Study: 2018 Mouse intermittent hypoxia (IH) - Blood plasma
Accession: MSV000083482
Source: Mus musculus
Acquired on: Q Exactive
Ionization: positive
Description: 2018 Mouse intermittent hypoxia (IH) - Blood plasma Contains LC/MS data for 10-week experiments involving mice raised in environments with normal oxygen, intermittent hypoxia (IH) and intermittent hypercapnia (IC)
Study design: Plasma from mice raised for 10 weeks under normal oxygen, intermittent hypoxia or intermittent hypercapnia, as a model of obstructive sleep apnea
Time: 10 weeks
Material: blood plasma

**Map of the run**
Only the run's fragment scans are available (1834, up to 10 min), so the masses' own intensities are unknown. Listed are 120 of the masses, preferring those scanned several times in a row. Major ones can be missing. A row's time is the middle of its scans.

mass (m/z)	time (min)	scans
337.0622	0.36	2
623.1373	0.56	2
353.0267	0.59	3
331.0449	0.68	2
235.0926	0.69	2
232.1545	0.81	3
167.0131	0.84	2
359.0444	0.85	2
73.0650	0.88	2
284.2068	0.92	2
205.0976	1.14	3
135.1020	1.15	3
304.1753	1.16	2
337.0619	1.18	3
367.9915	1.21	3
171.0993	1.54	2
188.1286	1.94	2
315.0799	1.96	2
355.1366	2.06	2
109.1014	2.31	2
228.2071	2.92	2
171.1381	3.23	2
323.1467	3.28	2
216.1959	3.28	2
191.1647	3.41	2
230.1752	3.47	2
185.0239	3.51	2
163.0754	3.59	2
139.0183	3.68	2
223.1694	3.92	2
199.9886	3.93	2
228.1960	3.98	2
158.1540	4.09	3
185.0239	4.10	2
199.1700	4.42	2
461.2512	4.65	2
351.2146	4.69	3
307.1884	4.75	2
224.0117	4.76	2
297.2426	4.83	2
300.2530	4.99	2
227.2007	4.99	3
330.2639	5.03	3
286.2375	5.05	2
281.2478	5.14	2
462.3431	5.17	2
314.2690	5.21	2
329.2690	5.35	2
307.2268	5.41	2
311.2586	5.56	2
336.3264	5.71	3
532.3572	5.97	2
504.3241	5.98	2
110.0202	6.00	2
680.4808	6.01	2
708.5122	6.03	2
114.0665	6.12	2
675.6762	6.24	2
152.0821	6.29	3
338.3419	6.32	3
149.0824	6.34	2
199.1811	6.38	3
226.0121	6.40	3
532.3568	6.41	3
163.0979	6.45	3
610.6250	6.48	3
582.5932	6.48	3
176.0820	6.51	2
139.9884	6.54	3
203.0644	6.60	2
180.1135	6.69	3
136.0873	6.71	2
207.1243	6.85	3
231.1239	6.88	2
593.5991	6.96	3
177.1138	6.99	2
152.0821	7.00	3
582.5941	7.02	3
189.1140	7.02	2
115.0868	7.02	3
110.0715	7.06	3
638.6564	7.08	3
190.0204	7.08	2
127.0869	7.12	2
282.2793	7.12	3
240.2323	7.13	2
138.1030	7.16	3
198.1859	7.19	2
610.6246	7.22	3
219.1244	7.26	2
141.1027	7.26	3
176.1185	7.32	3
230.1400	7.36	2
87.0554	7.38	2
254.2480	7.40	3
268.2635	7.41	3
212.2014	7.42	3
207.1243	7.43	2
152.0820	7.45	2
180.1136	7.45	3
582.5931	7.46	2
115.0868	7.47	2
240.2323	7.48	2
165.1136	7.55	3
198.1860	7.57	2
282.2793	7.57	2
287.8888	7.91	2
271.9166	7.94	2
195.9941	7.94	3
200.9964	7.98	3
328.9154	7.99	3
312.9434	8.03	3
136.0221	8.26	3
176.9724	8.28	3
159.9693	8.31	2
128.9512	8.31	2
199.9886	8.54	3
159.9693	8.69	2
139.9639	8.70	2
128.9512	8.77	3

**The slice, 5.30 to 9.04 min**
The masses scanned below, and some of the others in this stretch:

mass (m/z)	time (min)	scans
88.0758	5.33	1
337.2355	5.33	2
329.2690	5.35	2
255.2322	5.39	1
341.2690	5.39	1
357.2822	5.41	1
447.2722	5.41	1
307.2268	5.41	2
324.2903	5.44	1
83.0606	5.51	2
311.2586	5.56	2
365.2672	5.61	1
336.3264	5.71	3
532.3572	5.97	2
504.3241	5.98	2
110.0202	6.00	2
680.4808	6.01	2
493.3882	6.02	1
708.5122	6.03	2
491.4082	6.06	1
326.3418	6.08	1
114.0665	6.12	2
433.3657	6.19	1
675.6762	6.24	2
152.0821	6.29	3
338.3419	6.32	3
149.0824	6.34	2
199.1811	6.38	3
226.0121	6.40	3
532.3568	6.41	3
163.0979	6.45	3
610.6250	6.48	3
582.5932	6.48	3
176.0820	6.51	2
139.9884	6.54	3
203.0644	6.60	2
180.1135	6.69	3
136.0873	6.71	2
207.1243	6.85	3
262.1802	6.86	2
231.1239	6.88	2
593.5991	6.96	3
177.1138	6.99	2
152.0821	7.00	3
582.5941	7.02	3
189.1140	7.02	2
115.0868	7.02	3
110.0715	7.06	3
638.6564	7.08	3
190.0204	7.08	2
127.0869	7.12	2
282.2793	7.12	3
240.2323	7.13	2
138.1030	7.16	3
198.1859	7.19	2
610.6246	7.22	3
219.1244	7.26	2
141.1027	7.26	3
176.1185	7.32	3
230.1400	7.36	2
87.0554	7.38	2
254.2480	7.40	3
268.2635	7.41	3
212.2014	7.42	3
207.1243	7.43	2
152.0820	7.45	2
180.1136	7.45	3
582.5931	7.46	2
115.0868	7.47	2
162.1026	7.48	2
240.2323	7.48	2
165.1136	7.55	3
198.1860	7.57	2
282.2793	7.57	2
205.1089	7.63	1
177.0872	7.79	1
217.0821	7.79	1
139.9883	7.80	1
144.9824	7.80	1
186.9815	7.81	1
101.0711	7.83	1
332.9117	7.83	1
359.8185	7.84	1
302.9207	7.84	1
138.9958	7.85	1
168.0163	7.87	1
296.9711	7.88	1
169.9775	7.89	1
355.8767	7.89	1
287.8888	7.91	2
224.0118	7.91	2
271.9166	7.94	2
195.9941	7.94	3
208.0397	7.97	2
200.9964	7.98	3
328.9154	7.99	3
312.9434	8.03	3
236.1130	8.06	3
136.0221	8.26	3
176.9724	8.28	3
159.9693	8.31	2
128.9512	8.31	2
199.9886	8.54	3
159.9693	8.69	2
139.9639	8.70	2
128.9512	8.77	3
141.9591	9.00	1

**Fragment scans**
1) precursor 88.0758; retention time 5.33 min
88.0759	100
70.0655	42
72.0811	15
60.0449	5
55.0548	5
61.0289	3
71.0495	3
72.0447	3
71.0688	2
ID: Likely formula C4H9NO ([M+H]+, ion C4H10NO+). Confidence 0.93.
Ranked candidates for C4H9NO [M+H]+: Isobutyramide, CC(C)C(N)=O (0.24); 3-aminobutan-2-one, CC(=O)C(C)N (0.05); none of these (0.71)
Annotated peaks: 88.0759: precursor; 72.0447: C3H6NO+ (CH4 lost); 71.0495: C4H7O+ (NH3 lost); 70.0655: C4H8N+ (H2O lost); 60.0449: C2H6NO+ (C2H4 lost)

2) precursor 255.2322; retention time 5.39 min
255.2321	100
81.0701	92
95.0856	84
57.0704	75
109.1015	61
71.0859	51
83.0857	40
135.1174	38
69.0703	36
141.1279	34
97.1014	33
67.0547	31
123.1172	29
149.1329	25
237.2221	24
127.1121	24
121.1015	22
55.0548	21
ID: Composition C16H31O2+; not identified further. Confidence 1.00.
Annotated peaks: 255.2321: precursor; 237.2221: C16H29O+ (H2O lost); 141.1279: C9H17O+ (C7H14O lost); 135.1174: C10H15+; 127.1121: C8H15O+ (C8H16O lost); 123.1172: C9H15+ (C7H16O2 lost); 121.1015: C9H13+; 109.1015: C8H13+ (C8H18O2 lost); 97.1014: C7H13+ (C9H18O2 lost); 95.0856: C7H11+ (C9H20O2 lost); 83.0857: C6H11+ (C10H20O2 lost); 81.0701: C6H9+ (C10H22O2 lost); 71.0859: C5H11+ (C11H20O2 lost); 69.0703: C5H9+ (C11H22O2 lost); 67.0547: C5H7+ (C11H24O2 lost); 57.0704: C4H9+ (C12H22O2 lost); 55.0548: C4H7+

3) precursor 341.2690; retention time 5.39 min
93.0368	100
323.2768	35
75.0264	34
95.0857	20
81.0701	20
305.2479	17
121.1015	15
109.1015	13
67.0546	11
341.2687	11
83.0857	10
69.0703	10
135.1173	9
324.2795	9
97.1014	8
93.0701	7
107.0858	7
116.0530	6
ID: Likely formula C20H36O4 ([M+H]+, ion C20H37O4+). Some main peaks are unassigned, so the spectrum may be mixed.

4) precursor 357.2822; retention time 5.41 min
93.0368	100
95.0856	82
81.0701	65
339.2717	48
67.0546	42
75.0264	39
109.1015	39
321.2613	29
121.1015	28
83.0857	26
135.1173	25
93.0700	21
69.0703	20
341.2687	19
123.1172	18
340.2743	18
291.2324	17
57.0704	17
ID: Losses from the precursor: H2O to 339.2717, 2 H2O to 321.2613. Tentative formulas, best first: C21H41O2S+, score 0.61. Top candidate: [M+H]+ of C21H40O2S. If C21H41O2S+: assigned ions: 339.2717 C21H39OS+, 321.2613 C21H37S+, 135.1173 C10H15+, 123.1172 C9H15+, 121.1015 C9H13+, 109.1015 C8H13+, 95.0856 C7H11+, 93.0700 C7H9+, 93.0368 C3H9OS+, 83.0857 C6H11+, 81.0701 C6H9+, 75.0264 C3H7S+, 69.0703 C5H9+, 67.0546 C5H7+, 57.0704 C4H9+. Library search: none.

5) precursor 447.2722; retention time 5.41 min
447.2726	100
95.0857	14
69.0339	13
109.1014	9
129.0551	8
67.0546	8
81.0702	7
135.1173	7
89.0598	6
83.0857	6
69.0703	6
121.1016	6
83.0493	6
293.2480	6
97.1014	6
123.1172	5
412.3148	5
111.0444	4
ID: Low-mass fragments fit 135.1173 C10H15+, 129.0551 C6H9O3+, 123.1172 C9H15+, 121.1016 C9H13+, 111.0444 C6H7O2+, 109.1014 C8H13+, 97.1014 C7H13+, 95.0857 C7H11+, 89.0598 C4H9O2+, 83.0857 C6H11+, 83.0493 C5H7O+, 81.0702 C6H9+, 69.0703 C5H9+, 69.0339 C4H5O+, 67.0546 C5H7+. Often a marker: 89.0598 (polyethylene glycol unit); isomers are possible. Tentative formulas, best first: C24H40NaO6+, score 0.21. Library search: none.

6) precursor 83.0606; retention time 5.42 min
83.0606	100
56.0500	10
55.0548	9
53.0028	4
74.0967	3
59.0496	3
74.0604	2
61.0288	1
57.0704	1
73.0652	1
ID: Composition C4H7N2+; not identified further. May be an in-source fragment.

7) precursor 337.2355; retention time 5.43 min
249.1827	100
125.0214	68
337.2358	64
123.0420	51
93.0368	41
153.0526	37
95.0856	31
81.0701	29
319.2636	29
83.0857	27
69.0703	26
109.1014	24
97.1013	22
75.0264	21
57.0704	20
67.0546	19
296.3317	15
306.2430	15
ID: Composition C18H34NaO4+; not identified further. Another ion of the same compound would help confirm this. Confidence 0.93.
Annotated peaks: 337.2358: precursor; 249.1827: C14H26NaO2+ (C4H8O2 lost); 153.0526: C6H10NaO3+ (C12H24O lost); 125.0214: C4H6NaO3+; 123.0420: C5H8NaO2+; 109.1014: C8H13+; 97.1013: C7H13+; 95.0856: C7H11+; 83.0857: C6H11+; 81.0701: C6H9+; 69.0703: C5H9+; 67.0546: C5H7+; 57.0704: C4H9+

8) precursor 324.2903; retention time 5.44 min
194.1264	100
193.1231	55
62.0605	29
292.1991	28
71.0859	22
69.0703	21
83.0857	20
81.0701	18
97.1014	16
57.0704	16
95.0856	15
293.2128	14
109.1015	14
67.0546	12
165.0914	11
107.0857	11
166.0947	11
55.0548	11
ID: Composition C20H38NO2+; not identified further. Confidence 0.96.
Annotated peaks: 165.0914: C10H13O2+; 109.1015: C8H13+; 107.0857: C8H11+; 97.1014: C7H13+; 95.0856: C7H11+; 83.0857: C6H11+; 81.0701: C6H9+; 71.0859: C5H11+; 69.0703: C5H9+; 67.0546: C5H7+; 62.0605: C2H8NO+; 57.0704: C4H9+; 55.0548: C4H7+

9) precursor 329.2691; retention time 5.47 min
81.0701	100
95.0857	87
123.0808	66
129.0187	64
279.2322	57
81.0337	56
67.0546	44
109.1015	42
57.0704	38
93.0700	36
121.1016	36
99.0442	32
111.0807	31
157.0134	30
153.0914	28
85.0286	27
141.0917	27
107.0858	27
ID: Likely formula C19H36O4 ([M+H]+, ion C19H37O4+). Confidence 0.80.
Annotated peaks: 279.2322: C18H31O2+; 153.0914: C9H13O2+; 141.0917: C8H13O2+ (C11H24O2 lost); 123.0808: C8H11O+; 121.1016: C9H13+; 111.0807: C7H11O+; 109.1015: C8H13+; 107.0858: C8H11+; 99.0442: C5H7O2+; 95.0857: C7H11+; 93.0700: C7H9+; 85.0286: C4H5O2+; 81.0701: C6H9+; 81.0337: C5H5O+; 67.0546: C5H7+; 57.0704: C4H9+

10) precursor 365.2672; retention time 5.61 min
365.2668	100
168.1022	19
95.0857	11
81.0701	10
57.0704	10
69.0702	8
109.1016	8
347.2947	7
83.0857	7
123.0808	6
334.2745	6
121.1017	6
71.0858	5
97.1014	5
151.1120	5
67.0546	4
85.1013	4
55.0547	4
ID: Likely formula C20H38O4 ([M+Na]+, ion C20H38NaO4+). Another ion of the same compound would help confirm this. Confidence 0.86.
Annotated peaks: 365.2668: precursor; 151.1120: C10H15O+; 123.0808: C8H11O+; 121.1017: C9H13+; 109.1016: C8H13+; 97.1014: C7H13+; 95.0857: C7H11+; 85.1013: C6H13+; 83.0857: C6H11+; 81.0701: C6H9+; 71.0858: C5H11+; 69.0702: C5H9+; 67.0546: C5H7+; 57.0704: C4H9+; 55.0547: C4H7+

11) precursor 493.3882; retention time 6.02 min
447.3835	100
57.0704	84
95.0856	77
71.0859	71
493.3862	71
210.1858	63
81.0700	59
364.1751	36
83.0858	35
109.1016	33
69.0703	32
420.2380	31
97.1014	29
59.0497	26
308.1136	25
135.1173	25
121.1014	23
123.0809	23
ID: Losses from the precursor: CH2O2 to 447.3835. Tentative formulas, best first: C30H53O5+, score 0.77. Top candidate: [M+H]+ of C30H52O5. If C30H53O5+: peaks explained: 447.3835 C29H51O3+, 135.1173 C10H15+, 123.0809 C8H11O+, 121.1014 C9H13+, 109.1016 C8H13+, 97.1014 C7H13+, 95.0856 C7H11+, 83.0858 C6H11+, 81.0700 C6H9+, 71.0859 C5H11+, 69.0703 C5H9+, 59.0497 C3H7O+, 57.0704 C4H9+. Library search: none.

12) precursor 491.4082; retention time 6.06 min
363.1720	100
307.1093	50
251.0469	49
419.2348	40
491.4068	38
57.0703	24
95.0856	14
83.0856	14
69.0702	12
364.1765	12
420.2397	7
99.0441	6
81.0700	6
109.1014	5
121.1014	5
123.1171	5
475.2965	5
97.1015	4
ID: Low-mass fragments fit 121.1014 C9H13+, 109.1014 C8H13+, 99.0441 C5H7O2+, 95.0856 C7H11+, 83.0856 C6H11+, 81.0700 C6H9+, 69.0702 C5H9+, 57.0703 C4H9+. No confident formula. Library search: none.

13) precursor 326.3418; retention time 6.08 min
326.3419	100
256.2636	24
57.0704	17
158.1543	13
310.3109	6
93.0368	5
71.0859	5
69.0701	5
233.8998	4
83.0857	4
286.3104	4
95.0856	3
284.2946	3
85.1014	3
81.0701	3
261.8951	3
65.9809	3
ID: Likely formula C21H43NO ([M+H]+, ion C21H44NO+). Confidence 0.94.
Ranked candidates for C21H43NO [M+H]+: N-dodecylnonanamide, CCCCCCCCCCCCNC(=O)CCCCCCCC (0.16); amylamine-C16:0, CCCCCCCCCCCCCCCC(=O)NCCCCC (0.06); N-heptyltetradecanamide, CCCCCCCCCCCCCC(=O)NCCCCCCC (0.04); N-(3-methylbutyl)hexadecanamide, CCCCCCCCCCCCCCCC(=O)NCCC(C)C (0.04); none of these (0.70)
Annotated peaks: 326.3419: precursor; 310.3109: C20H40NO+ (CH4 lost); 286.3104: C18H40NO+ (C3H4 lost); 284.2946: C18H38NO+ (C3H6 lost); 256.2636: C16H34NO+ (C5H10 lost); 158.1543: C9H20NO+ (C12H24 lost); 95.0856: C7H11+; 85.1014: C6H13+; 83.0857: C6H11+; 81.0701: C6H9+; 71.0859: C5H11+; 69.0701: C5H9+; 57.0704: C4H9+

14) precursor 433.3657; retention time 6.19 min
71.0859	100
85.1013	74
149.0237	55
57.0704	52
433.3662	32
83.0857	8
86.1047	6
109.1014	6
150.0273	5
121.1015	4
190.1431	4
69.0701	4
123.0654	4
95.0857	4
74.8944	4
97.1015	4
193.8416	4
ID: Low-mass fragments fit 109.1014 C8H13+, 85.1013 C6H13+, 83.0857 C6H11+, 71.0859 C5H11+, 57.0704 C4H9+. Tentative formulas, best first: C26H50NaO3+, score 0.15. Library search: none.

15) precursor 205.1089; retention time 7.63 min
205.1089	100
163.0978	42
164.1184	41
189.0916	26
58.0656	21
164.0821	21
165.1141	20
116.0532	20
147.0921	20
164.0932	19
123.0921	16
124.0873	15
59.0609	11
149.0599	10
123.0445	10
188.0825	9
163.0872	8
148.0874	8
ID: Losses from the precursor: NH3 to 188.0825, C2H2O to 163.0978. Low-mass fragments fit 165.1141 C8H13N4+, 164.0932 C7H10N5+, 163.0978 C8H11N4+, 148.0874 C8H10N3+, 147.0921 C9H11N2+, 124.0873 C6H10N3+, 123.0921 C7H11N2+, 59.0609 C2H7N2+, 58.0656 C3H8N+. No confident formula. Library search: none.

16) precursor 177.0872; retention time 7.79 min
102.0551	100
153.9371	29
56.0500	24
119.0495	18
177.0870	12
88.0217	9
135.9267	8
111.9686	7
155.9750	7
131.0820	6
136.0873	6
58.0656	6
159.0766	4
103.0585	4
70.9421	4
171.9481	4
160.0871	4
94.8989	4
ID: Likely formula C6H12N2O4 ([M+H]+, ion C6H13N2O4+). Confidence 0.84.
Ranked candidates for C6H12N2O4 [M+H]+: Ethylenediaminediacetic acid, O=C(O)CNCCNCC(=O)O (0.32); none of these (0.68)
Annotated peaks: 177.0870: precursor; 159.0766: C6H11N2O3+ (H2O lost); 131.0820: C5H11N2O2+ (CH2O2 lost); 102.0551: C4H8NO2+ (C2H5NO2 lost); 58.0656: C3H8N+ (C3H5NO4 lost); 56.0500: C3H6N+ (C3H7NO4 lost)

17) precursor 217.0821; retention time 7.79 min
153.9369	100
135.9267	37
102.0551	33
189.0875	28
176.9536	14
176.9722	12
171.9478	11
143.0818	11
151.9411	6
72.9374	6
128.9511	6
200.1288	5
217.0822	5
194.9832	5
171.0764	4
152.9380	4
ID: Best ion formula, uncertain: C8H13N2O5+. The call may need more than this one scan. Some main peaks are unassigned, so the spectrum may be mixed.

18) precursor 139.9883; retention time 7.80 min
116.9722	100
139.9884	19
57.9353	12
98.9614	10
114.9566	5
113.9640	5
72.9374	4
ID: Reads as nickel adduct ion (NiC4H6N2+). Confidence 0.60.

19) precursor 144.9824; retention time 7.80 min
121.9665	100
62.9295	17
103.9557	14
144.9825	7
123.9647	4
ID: Likely inorganic or metal-containing ion. Confidence 0.80.

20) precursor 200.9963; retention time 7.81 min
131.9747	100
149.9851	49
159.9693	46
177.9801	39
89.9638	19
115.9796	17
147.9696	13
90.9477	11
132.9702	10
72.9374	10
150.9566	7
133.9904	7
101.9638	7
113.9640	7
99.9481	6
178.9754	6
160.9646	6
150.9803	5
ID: Likely inorganic or metal-containing ion. Confidence 0.80.

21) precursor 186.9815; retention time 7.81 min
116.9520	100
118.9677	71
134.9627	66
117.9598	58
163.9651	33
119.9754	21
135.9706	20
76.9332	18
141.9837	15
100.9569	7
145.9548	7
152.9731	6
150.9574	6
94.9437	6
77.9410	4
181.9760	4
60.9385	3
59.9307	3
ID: Likely inorganic or metal-containing ion. Confidence 0.80.

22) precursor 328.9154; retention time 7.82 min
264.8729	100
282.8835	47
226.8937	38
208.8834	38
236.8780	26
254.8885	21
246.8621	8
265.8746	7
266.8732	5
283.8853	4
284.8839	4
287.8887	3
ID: Likely inorganic or metal-containing ion. Confidence 0.80.

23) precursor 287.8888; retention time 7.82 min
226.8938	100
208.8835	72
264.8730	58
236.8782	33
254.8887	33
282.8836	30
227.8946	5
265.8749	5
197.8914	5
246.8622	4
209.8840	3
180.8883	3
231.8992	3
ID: Likely inorganic or metal-containing ion. Confidence 0.80.

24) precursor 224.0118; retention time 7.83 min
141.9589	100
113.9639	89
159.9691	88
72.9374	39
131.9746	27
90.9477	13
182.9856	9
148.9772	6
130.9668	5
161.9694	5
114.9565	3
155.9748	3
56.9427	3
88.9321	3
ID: Likely inorganic or metal-containing ion. Confidence 0.80.

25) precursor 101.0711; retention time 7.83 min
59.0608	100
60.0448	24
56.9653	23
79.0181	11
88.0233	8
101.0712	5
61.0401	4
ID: Likely formula C4H8N2O ([M+H]+, ion C4H9N2O+). Confidence 0.79.
Ranked candidates for C4H8N2O [M+H]+: N-(1-aminoethenyl)acetamide, C=C(N)NC(C)=O (0.15); N-(methyliminomethyl)acetamide, CN=CNC(C)=O (0.07); none of these (0.78)
Annotated peaks: 101.0712: precursor; 60.0448: C2H6NO+ (C2H3N lost); 59.0608: C2H7N2+ (C2H2O lost)

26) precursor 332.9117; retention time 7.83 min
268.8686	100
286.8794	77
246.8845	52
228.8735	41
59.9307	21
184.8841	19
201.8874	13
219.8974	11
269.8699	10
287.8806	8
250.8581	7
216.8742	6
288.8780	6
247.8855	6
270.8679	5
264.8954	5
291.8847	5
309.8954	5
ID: Likely inorganic or metal-containing ion. Confidence 0.80.

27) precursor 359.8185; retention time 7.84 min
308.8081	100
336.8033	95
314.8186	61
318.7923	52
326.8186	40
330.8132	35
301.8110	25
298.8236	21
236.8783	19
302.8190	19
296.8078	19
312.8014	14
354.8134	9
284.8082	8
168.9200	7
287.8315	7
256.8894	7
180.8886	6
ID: Likely inorganic or metal-containing ion. Confidence 0.80.

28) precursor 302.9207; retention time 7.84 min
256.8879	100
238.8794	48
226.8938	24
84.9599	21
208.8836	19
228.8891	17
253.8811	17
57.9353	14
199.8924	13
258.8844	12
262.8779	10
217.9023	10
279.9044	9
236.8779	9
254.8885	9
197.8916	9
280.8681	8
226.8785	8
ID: Likely inorganic or metal-containing ion. Confidence 0.80.

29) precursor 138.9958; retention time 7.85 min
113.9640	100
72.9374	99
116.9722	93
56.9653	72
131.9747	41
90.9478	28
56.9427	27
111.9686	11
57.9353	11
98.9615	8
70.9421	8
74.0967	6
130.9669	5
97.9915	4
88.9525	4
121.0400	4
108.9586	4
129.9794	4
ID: Likely inorganic or metal-containing ion. Confidence 0.80.

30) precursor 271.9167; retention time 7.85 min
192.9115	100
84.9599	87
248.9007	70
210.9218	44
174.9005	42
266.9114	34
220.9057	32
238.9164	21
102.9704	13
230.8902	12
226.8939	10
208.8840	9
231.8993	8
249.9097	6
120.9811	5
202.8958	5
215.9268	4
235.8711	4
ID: Likely inorganic or metal-containing ion. Confidence 0.80.

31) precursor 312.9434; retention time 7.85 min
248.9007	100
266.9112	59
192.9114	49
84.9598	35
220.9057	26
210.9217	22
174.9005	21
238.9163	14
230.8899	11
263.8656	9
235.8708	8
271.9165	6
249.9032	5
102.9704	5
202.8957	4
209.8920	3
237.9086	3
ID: Likely inorganic or metal-containing ion. Confidence 0.80.

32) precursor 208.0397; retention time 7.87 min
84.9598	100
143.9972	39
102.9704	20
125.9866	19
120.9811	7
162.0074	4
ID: Reads as calcium adduct ion (CaC7H10N3O2+). Confidence 0.80.

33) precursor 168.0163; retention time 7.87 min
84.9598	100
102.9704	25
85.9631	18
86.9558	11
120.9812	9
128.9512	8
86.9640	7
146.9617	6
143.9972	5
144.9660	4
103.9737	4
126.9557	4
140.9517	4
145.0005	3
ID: Likely inorganic or metal-containing ion. Confidence 0.80.

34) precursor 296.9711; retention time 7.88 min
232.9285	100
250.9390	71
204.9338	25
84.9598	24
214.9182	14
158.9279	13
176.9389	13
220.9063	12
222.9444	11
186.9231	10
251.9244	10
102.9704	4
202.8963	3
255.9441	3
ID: Likely inorganic or metal-containing ion. Confidence 0.80.

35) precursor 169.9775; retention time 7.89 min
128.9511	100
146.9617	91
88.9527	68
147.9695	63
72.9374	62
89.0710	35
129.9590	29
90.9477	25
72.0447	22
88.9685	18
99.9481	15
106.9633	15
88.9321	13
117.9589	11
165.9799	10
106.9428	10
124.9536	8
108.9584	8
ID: Likely inorganic or metal-containing ion. Confidence 0.80.

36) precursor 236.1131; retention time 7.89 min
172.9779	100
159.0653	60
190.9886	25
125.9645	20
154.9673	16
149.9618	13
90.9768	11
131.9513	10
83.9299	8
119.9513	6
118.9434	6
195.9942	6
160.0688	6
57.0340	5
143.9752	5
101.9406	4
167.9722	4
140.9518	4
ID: Composition C9H18NO6+; not identified further. Some main peaks are unassigned, so the spectrum may be mixed.

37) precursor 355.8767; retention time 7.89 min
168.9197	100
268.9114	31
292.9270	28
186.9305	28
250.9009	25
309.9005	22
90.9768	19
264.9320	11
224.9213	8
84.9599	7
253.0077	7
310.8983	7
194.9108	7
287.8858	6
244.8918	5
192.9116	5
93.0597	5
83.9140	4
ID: Likely inorganic or metal-containing ion. Confidence 0.80.

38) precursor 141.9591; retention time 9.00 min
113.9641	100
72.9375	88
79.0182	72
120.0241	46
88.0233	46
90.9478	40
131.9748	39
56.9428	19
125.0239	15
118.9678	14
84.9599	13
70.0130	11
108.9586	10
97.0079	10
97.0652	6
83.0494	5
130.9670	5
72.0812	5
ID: Likely inorganic or metal-containing ion. Confidence 0.80.

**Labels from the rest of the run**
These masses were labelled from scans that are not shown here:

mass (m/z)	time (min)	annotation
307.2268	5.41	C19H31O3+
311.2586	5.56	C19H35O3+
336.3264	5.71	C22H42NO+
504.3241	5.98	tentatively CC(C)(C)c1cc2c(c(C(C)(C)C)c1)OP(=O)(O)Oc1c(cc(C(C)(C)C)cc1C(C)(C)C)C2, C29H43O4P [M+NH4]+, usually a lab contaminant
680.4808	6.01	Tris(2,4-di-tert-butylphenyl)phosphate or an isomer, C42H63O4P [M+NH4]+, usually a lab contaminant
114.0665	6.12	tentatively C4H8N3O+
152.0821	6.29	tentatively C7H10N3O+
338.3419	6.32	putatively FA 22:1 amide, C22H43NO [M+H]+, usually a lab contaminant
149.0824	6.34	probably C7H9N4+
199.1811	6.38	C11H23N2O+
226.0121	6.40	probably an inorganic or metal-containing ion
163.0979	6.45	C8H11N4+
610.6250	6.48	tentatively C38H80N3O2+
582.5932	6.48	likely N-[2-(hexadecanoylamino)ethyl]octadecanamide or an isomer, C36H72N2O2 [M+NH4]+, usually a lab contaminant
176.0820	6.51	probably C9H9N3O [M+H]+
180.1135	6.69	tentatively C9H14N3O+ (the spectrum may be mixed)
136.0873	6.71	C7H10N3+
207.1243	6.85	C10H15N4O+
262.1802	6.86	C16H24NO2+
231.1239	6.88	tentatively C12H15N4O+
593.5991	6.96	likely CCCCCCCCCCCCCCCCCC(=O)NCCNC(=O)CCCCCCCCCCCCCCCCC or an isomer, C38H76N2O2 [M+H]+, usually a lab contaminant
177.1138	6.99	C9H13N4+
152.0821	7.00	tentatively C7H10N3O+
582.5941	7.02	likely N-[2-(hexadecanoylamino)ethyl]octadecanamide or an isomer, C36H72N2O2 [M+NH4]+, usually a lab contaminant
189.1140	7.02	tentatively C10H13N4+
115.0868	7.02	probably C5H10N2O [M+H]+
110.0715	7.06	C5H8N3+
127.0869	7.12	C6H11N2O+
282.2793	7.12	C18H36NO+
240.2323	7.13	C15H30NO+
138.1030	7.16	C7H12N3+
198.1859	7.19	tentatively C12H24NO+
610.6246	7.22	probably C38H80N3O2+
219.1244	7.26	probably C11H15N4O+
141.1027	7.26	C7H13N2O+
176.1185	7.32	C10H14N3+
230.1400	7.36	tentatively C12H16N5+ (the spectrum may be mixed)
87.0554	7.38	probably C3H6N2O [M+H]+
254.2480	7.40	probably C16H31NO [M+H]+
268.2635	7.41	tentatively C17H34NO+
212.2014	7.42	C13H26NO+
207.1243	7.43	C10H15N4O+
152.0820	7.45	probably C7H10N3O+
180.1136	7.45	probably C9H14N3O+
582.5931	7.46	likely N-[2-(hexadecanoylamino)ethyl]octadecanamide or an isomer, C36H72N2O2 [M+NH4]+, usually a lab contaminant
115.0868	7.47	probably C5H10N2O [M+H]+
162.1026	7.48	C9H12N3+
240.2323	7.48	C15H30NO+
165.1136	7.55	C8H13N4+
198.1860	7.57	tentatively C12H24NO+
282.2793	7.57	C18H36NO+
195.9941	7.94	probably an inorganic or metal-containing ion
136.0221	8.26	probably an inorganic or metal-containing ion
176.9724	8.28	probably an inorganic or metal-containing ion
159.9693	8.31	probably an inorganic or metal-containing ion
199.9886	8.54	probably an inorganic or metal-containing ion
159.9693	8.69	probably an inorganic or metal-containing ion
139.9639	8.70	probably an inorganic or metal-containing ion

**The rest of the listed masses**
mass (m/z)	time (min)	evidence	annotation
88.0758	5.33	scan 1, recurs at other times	probably C4H9NO [M+H]+ (perhaps background, or a peak's tail)
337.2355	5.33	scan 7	probably C18H34NaO4+
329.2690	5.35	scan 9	probably C19H36O4 [M+H]+
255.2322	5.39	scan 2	C16H31O2+
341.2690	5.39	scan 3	probably C20H36O4 [M+H]+ (the spectrum may be mixed)
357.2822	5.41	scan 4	unassigned
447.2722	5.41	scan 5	unassigned
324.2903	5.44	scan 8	C20H38NO2+
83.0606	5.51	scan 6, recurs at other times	probably C4H7N2+ (perhaps background, or a peak's tail)
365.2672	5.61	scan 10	probably C20H38O4 [M+Na]+
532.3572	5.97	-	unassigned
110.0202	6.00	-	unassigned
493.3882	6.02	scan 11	unassigned
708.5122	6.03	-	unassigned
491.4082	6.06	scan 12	unassigned
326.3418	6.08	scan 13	probably C21H43NO [M+H]+
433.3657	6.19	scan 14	unassigned
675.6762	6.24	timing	probably [2M+H]+ of the molecule that gives 338.3419 (putatively FA 22:1 amide), usually a lab contaminant
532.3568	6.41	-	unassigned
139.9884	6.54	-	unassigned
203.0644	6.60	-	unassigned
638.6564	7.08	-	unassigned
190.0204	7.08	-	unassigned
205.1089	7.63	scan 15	unassigned
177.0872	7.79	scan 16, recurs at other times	probably C6H12N2O4 [M+H]+ (perhaps background, or a peak's tail)
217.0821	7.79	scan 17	tentatively C8H13N2O5+ (the spectrum may be mixed)
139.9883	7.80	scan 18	probably a nickel adduct ion
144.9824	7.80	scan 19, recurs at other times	probably an inorganic or metal-containing ion (perhaps background, or a peak's tail)
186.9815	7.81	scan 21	probably an inorganic or metal-containing ion
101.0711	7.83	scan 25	probably C4H8N2O [M+H]+
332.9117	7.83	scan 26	probably an inorganic or metal-containing ion
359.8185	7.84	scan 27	probably an inorganic or metal-containing ion
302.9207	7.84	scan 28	probably an inorganic or metal-containing ion
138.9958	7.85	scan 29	probably an inorganic or metal-containing ion
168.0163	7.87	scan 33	probably an inorganic or metal-containing ion
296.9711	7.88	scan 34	probably an inorganic or metal-containing ion
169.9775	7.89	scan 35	probably an inorganic or metal-containing ion
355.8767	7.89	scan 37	probably an inorganic or metal-containing ion
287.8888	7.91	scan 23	probably an inorganic or metal-containing ion
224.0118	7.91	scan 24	probably an inorganic or metal-containing ion
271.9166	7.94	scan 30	probably an inorganic or metal-containing ion
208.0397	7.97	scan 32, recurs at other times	probably a calcium adduct ion (perhaps background, or a peak's tail)
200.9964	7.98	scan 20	probably an inorganic or metal-containing ion
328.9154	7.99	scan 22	probably an inorganic or metal-containing ion
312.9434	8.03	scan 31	probably an inorganic or metal-containing ion
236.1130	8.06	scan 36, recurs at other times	probably C9H18NO6+ (the spectrum may be mixed) (perhaps background, or a peak's tail)
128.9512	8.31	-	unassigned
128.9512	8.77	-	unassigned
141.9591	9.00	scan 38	probably an inorganic or metal-containing ion

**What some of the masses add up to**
- At 6.32 min, 2 masses probably come from one molecule, putatively FA 22:1 amide (C22H43NO), usually a lab contaminant: 338.3419 [M+H]+ and 675.6762 [2M+H]+.